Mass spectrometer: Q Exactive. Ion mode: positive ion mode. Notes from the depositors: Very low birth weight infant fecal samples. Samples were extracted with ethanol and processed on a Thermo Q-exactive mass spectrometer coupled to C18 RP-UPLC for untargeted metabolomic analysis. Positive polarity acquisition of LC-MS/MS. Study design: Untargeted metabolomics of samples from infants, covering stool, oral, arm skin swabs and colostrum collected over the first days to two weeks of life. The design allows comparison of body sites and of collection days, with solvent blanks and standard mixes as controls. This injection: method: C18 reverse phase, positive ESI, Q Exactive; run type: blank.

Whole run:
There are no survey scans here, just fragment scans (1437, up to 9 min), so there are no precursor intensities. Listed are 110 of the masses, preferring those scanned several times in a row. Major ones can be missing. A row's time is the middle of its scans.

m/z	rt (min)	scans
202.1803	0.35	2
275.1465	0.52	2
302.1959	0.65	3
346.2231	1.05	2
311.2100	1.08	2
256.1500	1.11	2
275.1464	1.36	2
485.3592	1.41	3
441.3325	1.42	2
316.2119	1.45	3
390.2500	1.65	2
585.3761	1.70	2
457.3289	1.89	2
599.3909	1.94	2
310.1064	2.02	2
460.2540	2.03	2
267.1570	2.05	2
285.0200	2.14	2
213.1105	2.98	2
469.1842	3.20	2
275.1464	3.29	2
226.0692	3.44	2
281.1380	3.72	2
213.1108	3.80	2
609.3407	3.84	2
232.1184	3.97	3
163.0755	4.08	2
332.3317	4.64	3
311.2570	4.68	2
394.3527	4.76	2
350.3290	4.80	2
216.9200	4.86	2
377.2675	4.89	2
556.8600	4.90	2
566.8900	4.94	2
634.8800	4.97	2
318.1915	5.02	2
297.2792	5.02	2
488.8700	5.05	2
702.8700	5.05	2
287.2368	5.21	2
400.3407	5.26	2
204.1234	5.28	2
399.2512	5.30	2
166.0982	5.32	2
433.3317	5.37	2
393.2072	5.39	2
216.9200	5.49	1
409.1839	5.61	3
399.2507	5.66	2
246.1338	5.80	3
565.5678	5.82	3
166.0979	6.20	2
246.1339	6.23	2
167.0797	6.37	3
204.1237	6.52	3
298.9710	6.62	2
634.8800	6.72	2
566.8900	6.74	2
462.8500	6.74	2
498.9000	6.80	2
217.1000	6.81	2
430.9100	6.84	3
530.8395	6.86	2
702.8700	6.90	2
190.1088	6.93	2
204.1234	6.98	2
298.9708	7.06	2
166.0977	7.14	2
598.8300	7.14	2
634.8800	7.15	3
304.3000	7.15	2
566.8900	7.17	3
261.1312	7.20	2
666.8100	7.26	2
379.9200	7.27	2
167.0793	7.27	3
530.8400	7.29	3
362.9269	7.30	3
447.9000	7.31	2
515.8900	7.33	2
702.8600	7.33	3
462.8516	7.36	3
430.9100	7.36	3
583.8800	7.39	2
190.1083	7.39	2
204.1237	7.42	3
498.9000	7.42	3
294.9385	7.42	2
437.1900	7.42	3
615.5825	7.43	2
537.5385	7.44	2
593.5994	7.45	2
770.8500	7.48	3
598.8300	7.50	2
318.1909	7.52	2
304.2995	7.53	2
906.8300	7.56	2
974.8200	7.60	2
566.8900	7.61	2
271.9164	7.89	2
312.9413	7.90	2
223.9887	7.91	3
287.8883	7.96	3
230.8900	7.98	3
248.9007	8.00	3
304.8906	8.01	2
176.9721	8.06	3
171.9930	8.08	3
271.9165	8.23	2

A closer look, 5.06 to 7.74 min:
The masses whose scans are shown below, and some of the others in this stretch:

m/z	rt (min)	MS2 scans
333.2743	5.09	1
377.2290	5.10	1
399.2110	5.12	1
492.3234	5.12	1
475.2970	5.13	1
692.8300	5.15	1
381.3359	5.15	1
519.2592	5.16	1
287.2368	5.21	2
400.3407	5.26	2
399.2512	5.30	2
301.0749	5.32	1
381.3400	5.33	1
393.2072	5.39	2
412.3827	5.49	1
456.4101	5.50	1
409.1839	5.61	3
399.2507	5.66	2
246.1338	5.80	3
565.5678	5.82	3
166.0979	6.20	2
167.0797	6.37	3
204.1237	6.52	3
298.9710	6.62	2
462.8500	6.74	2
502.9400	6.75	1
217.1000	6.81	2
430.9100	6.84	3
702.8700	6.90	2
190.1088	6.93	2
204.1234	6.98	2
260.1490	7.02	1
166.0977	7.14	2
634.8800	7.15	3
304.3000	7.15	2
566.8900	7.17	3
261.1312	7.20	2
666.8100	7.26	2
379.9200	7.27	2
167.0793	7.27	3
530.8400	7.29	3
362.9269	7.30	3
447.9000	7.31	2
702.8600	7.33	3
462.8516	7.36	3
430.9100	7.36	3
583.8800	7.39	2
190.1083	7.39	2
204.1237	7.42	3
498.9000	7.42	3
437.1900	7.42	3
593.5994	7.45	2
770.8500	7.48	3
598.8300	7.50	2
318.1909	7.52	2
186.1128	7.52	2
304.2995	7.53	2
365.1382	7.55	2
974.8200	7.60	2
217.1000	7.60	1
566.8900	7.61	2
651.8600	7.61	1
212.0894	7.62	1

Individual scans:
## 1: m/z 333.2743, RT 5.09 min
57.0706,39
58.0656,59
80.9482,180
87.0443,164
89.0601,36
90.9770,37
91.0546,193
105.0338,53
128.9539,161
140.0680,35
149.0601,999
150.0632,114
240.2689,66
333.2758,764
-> Low-mass fragments fit 91.0546 C7H7+, 87.0443 C4H7O2+, 58.0656 C3H8N+. Ranked ion formulas (unconfirmed): C17H37N2O4+ 0.39.

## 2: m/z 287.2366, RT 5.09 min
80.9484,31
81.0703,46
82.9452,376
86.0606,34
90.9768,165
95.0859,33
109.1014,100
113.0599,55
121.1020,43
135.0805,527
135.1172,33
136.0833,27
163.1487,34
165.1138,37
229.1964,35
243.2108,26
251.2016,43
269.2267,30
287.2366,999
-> Likely formula C20H30O ([M+H]+, ion C20H31O+). (p = 0.74).
Peak assignments: m/z 287.2366 C20H31O+ precursor; m/z 269.2267 C20H29+; m/z 243.2108 C18H27+; m/z 229.1964 C17H25+; m/z 163.1487 C12H19+; m/z 135.1172 C10H15+; m/z 135.0805 C9H11O+; m/z 121.1020 C9H13+; m/z 109.1014 C8H13+; m/z 95.0859 C7H11+; m/z 81.0703 C6H9+
Structure candidates for C20H30O [M+H]+, most likely first: CC1=CC23CCC4C(C)(C)CCCC4(C)C2CC1CC3=O 0.05; Ferruginol, CC(C)c1cc2c(cc1O)C1(C)CCCC(C)(C)C1CC2 0.05; other 0.90

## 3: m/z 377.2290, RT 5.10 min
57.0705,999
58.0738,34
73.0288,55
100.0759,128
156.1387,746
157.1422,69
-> Tentative composition C29H29+. Possibly formed in the source. (p = 0.83).
Peak assignments: m/z 57.0705 C4H9+

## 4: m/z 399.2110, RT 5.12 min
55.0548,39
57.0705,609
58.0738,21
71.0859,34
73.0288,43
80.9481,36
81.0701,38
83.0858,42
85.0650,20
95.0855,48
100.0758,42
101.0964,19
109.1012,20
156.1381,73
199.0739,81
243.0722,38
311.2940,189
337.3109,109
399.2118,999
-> Low-mass fragments fit 95.0855 C7H11+, 83.0858 C6H11+, 81.0701 C6H9+, 73.0288 C3H5O2+, 71.0859 C5H11+, 57.0705 C4H9+, 55.0548 C4H7+.

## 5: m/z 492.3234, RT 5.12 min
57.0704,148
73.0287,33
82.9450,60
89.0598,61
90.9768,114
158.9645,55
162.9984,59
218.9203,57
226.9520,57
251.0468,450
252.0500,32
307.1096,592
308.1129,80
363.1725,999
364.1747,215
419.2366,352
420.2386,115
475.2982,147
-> [M+NH4]+ of C28H43O4P; best candidate, uncertain: bis(2,4-ditert-butylphenyl) hydrogen phosphate, CC(C)(C)c1ccc(OP(=O)(O)Oc2ccc(C(C)(C)C)cc2C(C)(C)C)c(C(C)(C)C)c1. (p = 0.63). Likely class: Organic phosphoric acids and derivatives.
Peak assignments: m/z 475.2982 C28H44O4P+; m/z 419.2366 C24H36O4P+; m/z 363.1725 C20H28O4P+; m/z 307.1096 C16H20O4P+; m/z 251.0468 C12H12O4P+; m/z 57.0704 C4H9+
Structure candidates for C28H43O4P [M+NH4]+, most likely first: bis(2,4-ditert-butylphenyl) hydrogen phosphate, CC(C)(C)c1ccc(OP(=O)(O)Oc2ccc(C(C)(C)C)cc2C(C)(C)C)c(C(C)(C)C)c1 0.63; bis(2,6-ditert-butylphenyl) hydrogen phosphate, CC(C)(C)c1cccc(C(C)(C)C)c1OP(=O)(O)Oc1c(C(C)(C)C)cccc1C(C)(C)C 0.04; bis(3,5-ditert-butylphenyl) hydrogen phosphate, CC(C)(C)c1cc(OP(=O)(O)Oc2cc(C(C)(C)C)cc(C(C)(C)C)c2)cc(C(C)(C)C)c1 0.03; other 0.30

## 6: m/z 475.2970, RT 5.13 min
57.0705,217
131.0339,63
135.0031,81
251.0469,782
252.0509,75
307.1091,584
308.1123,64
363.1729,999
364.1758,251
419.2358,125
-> Comes out with scan 5, and together they fit one molecule, C28H43O4P, as [M+NH4]+ there and [M+H]+ here. The ion is then C28H44O4P+.
Peak assignments: m/z 419.2358 C24H36O4P+; m/z 363.1729 C20H28O4P+; m/z 307.1091 C16H20O4P+; m/z 251.0469 C12H12O4P+; m/z 57.0705 C4H9+

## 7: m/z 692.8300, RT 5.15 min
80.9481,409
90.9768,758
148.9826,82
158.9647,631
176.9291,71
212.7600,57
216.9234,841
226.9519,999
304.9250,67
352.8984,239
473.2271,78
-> Likely inorganic or metal-containing ion. (p = 0.80)

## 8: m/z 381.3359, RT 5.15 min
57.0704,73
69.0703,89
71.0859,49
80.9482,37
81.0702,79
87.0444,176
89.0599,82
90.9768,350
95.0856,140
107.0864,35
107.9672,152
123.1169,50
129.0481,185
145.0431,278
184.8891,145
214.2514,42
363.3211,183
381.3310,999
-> Low-mass fragments fit 123.1169 C9H15+, 107.0864 C8H11+, 95.0856 C7H11+, 89.0599 C4H9O2+, 87.0444 C4H7O2+, 81.0702 C6H9+, 71.0859 C5H11+, 69.0703 C5H9+, 57.0704 C4H9+.

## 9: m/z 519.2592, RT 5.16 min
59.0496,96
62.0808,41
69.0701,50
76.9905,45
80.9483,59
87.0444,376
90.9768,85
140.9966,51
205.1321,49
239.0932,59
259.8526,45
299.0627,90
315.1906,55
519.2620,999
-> Comes out with scan 5, and the two masses fit one molecule, C28H43O4P, as [M+NH4]+ there and [M+2Na-H]+ here. Without that clue: Low-mass fragments fit 87.0444 C4H7O2+, 69.0701 C5H9+, 59.0496 C3H7O+.

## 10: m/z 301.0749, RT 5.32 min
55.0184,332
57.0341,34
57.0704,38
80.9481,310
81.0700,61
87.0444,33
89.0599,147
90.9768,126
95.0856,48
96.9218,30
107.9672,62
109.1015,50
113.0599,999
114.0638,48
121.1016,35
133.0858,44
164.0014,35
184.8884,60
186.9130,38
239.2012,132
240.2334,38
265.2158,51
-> Low-mass fragments fit 109.1015 C8H13+, 89.0599 C4H9O2+, 81.0700 C6H9+, 55.0184 C3H3O+.

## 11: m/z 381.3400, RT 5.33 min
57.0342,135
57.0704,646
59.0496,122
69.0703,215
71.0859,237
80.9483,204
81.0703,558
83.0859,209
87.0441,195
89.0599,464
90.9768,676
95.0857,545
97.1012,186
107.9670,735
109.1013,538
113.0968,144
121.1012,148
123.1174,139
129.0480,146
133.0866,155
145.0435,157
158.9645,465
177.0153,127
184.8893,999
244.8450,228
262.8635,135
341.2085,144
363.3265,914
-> Low-mass fragments fit 133.0866 C6H13O3+, 123.1174 C9H15+, 121.1012 C9H13+, 113.0968 C7H13O+, 109.1013 C8H13+, 97.1012 C7H13+, 95.0857 C7H11+, 89.0599 C4H9O2+, 87.0441 C4H7O2+, 83.0859 C6H11+, 81.0703 C6H9+, 71.0859 C5H11+, 69.0703 C5H9+, 59.0496 C3H7O+, 57.0704 C4H9+, 57.0342 C3H5O+.

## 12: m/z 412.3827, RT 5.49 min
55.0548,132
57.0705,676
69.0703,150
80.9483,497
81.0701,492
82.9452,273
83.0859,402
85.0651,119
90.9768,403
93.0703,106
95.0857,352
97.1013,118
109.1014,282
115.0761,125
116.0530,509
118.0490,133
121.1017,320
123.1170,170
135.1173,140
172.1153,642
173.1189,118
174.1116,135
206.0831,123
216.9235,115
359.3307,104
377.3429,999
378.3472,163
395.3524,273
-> Low-mass fragments fit 135.1173 C10H15+, 123.1170 C9H15+, 121.1017 C9H13+, 115.0761 C6H11O2+, 109.1014 C8H13+, 97.1013 C7H13+, 95.0857 C7H11+, 93.0703 C7H9+, 85.0651 C5H9O+, 83.0859 C6H11+, 81.0701 C6H9+, 69.0703 C5H9+, 57.0705 C4H9+, 55.0548 C4H7+.

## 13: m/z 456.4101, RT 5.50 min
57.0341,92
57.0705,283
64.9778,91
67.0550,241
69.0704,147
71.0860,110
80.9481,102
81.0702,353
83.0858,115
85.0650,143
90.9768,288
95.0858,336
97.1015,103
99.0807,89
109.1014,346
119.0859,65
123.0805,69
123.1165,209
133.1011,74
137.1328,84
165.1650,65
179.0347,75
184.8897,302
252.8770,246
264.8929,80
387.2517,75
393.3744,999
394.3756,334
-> Low-mass fragments fit 165.1650 C12H21+, 137.1328 C10H17+, 133.1011 C10H13+, 123.1165 C9H15+, 119.0859 C9H11+, 109.1014 C8H13+, 99.0807 C6H11O+, 97.1015 C7H13+, 95.0858 C7H11+, 85.0650 C5H9O+, 83.0858 C6H11+, 81.0702 C6H9+, 71.0860 C5H11+, 69.0704 C5H9+, 67.0550 C5H7+, 57.0705 C4H9+, 57.0341 C3H5O+.

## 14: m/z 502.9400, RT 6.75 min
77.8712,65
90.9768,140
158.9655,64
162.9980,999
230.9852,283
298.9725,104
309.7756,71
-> Likely inorganic or metal-containing ion. (p = 0.80)

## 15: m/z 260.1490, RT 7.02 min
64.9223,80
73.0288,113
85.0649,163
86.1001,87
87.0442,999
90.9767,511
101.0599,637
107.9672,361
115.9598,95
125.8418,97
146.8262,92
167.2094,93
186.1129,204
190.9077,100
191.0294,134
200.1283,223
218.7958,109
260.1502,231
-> Neutral losses: C2H4O2 to 200.1283. Low-mass fragments fit 87.0442 C4H7O2+, 73.0288 C3H5O2+.

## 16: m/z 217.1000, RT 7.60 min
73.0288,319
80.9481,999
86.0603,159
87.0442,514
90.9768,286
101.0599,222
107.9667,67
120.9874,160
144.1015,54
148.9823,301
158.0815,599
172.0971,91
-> Low-mass fragments fit 87.0442 C4H7O2+, 86.0603 C4H8NO+, 73.0288 C3H5O2+.

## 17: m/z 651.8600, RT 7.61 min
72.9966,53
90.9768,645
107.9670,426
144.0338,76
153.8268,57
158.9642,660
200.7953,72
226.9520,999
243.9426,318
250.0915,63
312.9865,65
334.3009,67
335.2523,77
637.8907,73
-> Likely inorganic or metal-containing ion. (p = 0.80)

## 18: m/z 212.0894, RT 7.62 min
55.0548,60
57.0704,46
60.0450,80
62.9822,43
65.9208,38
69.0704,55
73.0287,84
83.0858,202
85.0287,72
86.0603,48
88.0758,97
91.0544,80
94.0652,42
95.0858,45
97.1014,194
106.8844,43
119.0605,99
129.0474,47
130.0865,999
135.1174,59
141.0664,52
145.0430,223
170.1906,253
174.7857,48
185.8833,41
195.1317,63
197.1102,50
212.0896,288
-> Likely formula C8H15NO4 ([M+Na]+, ion C8H15NNaO4+). (p = 0.79). Likely class: Carboxylic acids and derivatives. Another ion of the same compound would help confirm this.
Peak assignments: m/z 212.0896 C8H15NNaO4+ precursor; m/z 130.0865 C6H12NO2+; m/z 97.1014 C7H13+; m/z 95.0858 C7H11+; m/z 94.0652 C6H8N+; m/z 91.0544 C7H7+; m/z 88.0758 C4H10NO+; m/z 86.0603 C4H8NO+; m/z 85.0287 C4H5O2+; m/z 83.0858 C6H11+; m/z 73.0287 C3H5O2+; m/z 69.0704 C5H9+; m/z 60.0450 C2H6NO+; m/z 57.0704 C4H9+; m/z 55.0548 C4H7+

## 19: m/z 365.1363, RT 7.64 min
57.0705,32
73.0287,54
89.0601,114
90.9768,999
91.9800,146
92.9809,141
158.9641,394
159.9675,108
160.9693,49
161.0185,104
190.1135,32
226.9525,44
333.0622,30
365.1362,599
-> Tentative composition C20H22NaO5+. Another ion of the same compound would help confirm this. Some main peaks are unassigned, so the spectrum may be mixed.

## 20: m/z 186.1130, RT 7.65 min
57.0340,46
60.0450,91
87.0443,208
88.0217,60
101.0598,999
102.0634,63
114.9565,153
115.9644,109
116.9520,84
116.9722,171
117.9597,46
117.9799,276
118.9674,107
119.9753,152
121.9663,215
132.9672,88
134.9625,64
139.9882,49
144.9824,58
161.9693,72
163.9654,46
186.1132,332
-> Tentative composition C9H16NO3+. (p = 0.63).
Peak assignments: m/z 186.1132 C9H16NO3+ precursor; m/z 101.0598 C5H9O2+; m/z 87.0443 C4H7O2+; m/z 60.0450 C2H6NO+; m/z 57.0340 C3H5O+

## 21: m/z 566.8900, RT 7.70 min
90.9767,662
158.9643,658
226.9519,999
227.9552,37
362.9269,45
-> Likely salt cluster ion. (p = 0.80)

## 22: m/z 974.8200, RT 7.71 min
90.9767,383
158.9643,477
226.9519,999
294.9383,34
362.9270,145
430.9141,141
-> Likely salt cluster ion. (p = 0.88)

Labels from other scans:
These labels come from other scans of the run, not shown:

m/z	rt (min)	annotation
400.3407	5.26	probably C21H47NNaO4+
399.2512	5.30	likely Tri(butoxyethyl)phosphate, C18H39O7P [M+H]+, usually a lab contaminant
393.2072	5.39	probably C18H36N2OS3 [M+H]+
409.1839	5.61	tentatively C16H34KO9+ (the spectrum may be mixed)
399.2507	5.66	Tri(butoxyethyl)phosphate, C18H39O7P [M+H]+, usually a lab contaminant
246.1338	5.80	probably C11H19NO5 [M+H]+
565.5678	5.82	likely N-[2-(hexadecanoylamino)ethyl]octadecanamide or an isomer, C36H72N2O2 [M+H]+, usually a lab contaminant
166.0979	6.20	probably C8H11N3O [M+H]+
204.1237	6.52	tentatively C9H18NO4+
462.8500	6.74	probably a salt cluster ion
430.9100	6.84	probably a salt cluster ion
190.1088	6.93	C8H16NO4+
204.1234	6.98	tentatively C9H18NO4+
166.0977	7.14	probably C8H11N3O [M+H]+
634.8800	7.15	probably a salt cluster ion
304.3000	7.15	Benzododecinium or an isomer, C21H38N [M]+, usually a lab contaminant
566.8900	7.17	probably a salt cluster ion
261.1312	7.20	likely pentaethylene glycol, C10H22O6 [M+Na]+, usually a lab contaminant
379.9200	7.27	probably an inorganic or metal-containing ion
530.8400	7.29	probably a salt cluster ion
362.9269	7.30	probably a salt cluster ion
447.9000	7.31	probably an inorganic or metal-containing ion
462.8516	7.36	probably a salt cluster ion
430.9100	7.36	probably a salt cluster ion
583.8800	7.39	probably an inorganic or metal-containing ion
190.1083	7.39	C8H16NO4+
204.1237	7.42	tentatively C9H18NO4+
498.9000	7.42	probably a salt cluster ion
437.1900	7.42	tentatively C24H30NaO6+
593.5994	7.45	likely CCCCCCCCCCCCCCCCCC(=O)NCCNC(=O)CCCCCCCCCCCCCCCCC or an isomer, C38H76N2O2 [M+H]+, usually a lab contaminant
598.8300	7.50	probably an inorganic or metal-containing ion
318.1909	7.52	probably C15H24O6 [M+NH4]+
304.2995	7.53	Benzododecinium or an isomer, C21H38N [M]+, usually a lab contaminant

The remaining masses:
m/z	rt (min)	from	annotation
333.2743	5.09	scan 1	unlabelled
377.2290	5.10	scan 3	tentatively C29H29+
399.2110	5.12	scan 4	unlabelled
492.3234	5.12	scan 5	tentatively bis(2,4-ditert-butylphenyl) hydrogen phosphate, C28H43O4P [M+NH4]+, usually a lab contaminant
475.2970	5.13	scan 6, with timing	probably [M+H]+ of the molecule that gives 492.3234 (C28H43O4P), usually a lab contaminant
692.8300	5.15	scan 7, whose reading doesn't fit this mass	unlabelled
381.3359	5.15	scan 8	unlabelled
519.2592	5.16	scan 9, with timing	probably [M+2Na-H]+ of the molecule that gives 492.3234 (C28H43O4P), usually a lab contaminant
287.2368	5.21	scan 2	probably C20H30O [M+H]+
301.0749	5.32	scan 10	unlabelled
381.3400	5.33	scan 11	unlabelled
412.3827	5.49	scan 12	unlabelled
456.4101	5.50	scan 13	unlabelled
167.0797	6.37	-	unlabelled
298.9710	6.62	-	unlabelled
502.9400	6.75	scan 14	probably an inorganic or metal-containing ion
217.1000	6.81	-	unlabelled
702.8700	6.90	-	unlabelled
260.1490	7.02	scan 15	unlabelled
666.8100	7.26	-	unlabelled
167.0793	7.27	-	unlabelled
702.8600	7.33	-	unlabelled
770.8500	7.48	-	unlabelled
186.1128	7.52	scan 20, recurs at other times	tentatively C9H16NO3+ (perhaps background, or a peak's tail)
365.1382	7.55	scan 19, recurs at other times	tentatively C20H22NaO5+ (the spectrum may be mixed) (perhaps background, or a peak's tail)
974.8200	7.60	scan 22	probably a salt cluster ion
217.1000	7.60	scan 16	unlabelled
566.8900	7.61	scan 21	probably a salt cluster ion
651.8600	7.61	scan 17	probably an inorganic or metal-containing ion
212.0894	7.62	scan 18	probably C8H15NO4 [M+Na]+

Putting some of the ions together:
- At 5.12 min, 3 masses probably come from one molecule, tentatively bis(2,4-ditert-butylphenyl) hydrogen phosphate (C28H43O4P), usually a lab contaminant: 492.3234 [M+NH4]+, 475.2970 [M+H]+ and 519.2592 [M+2Na-H]+.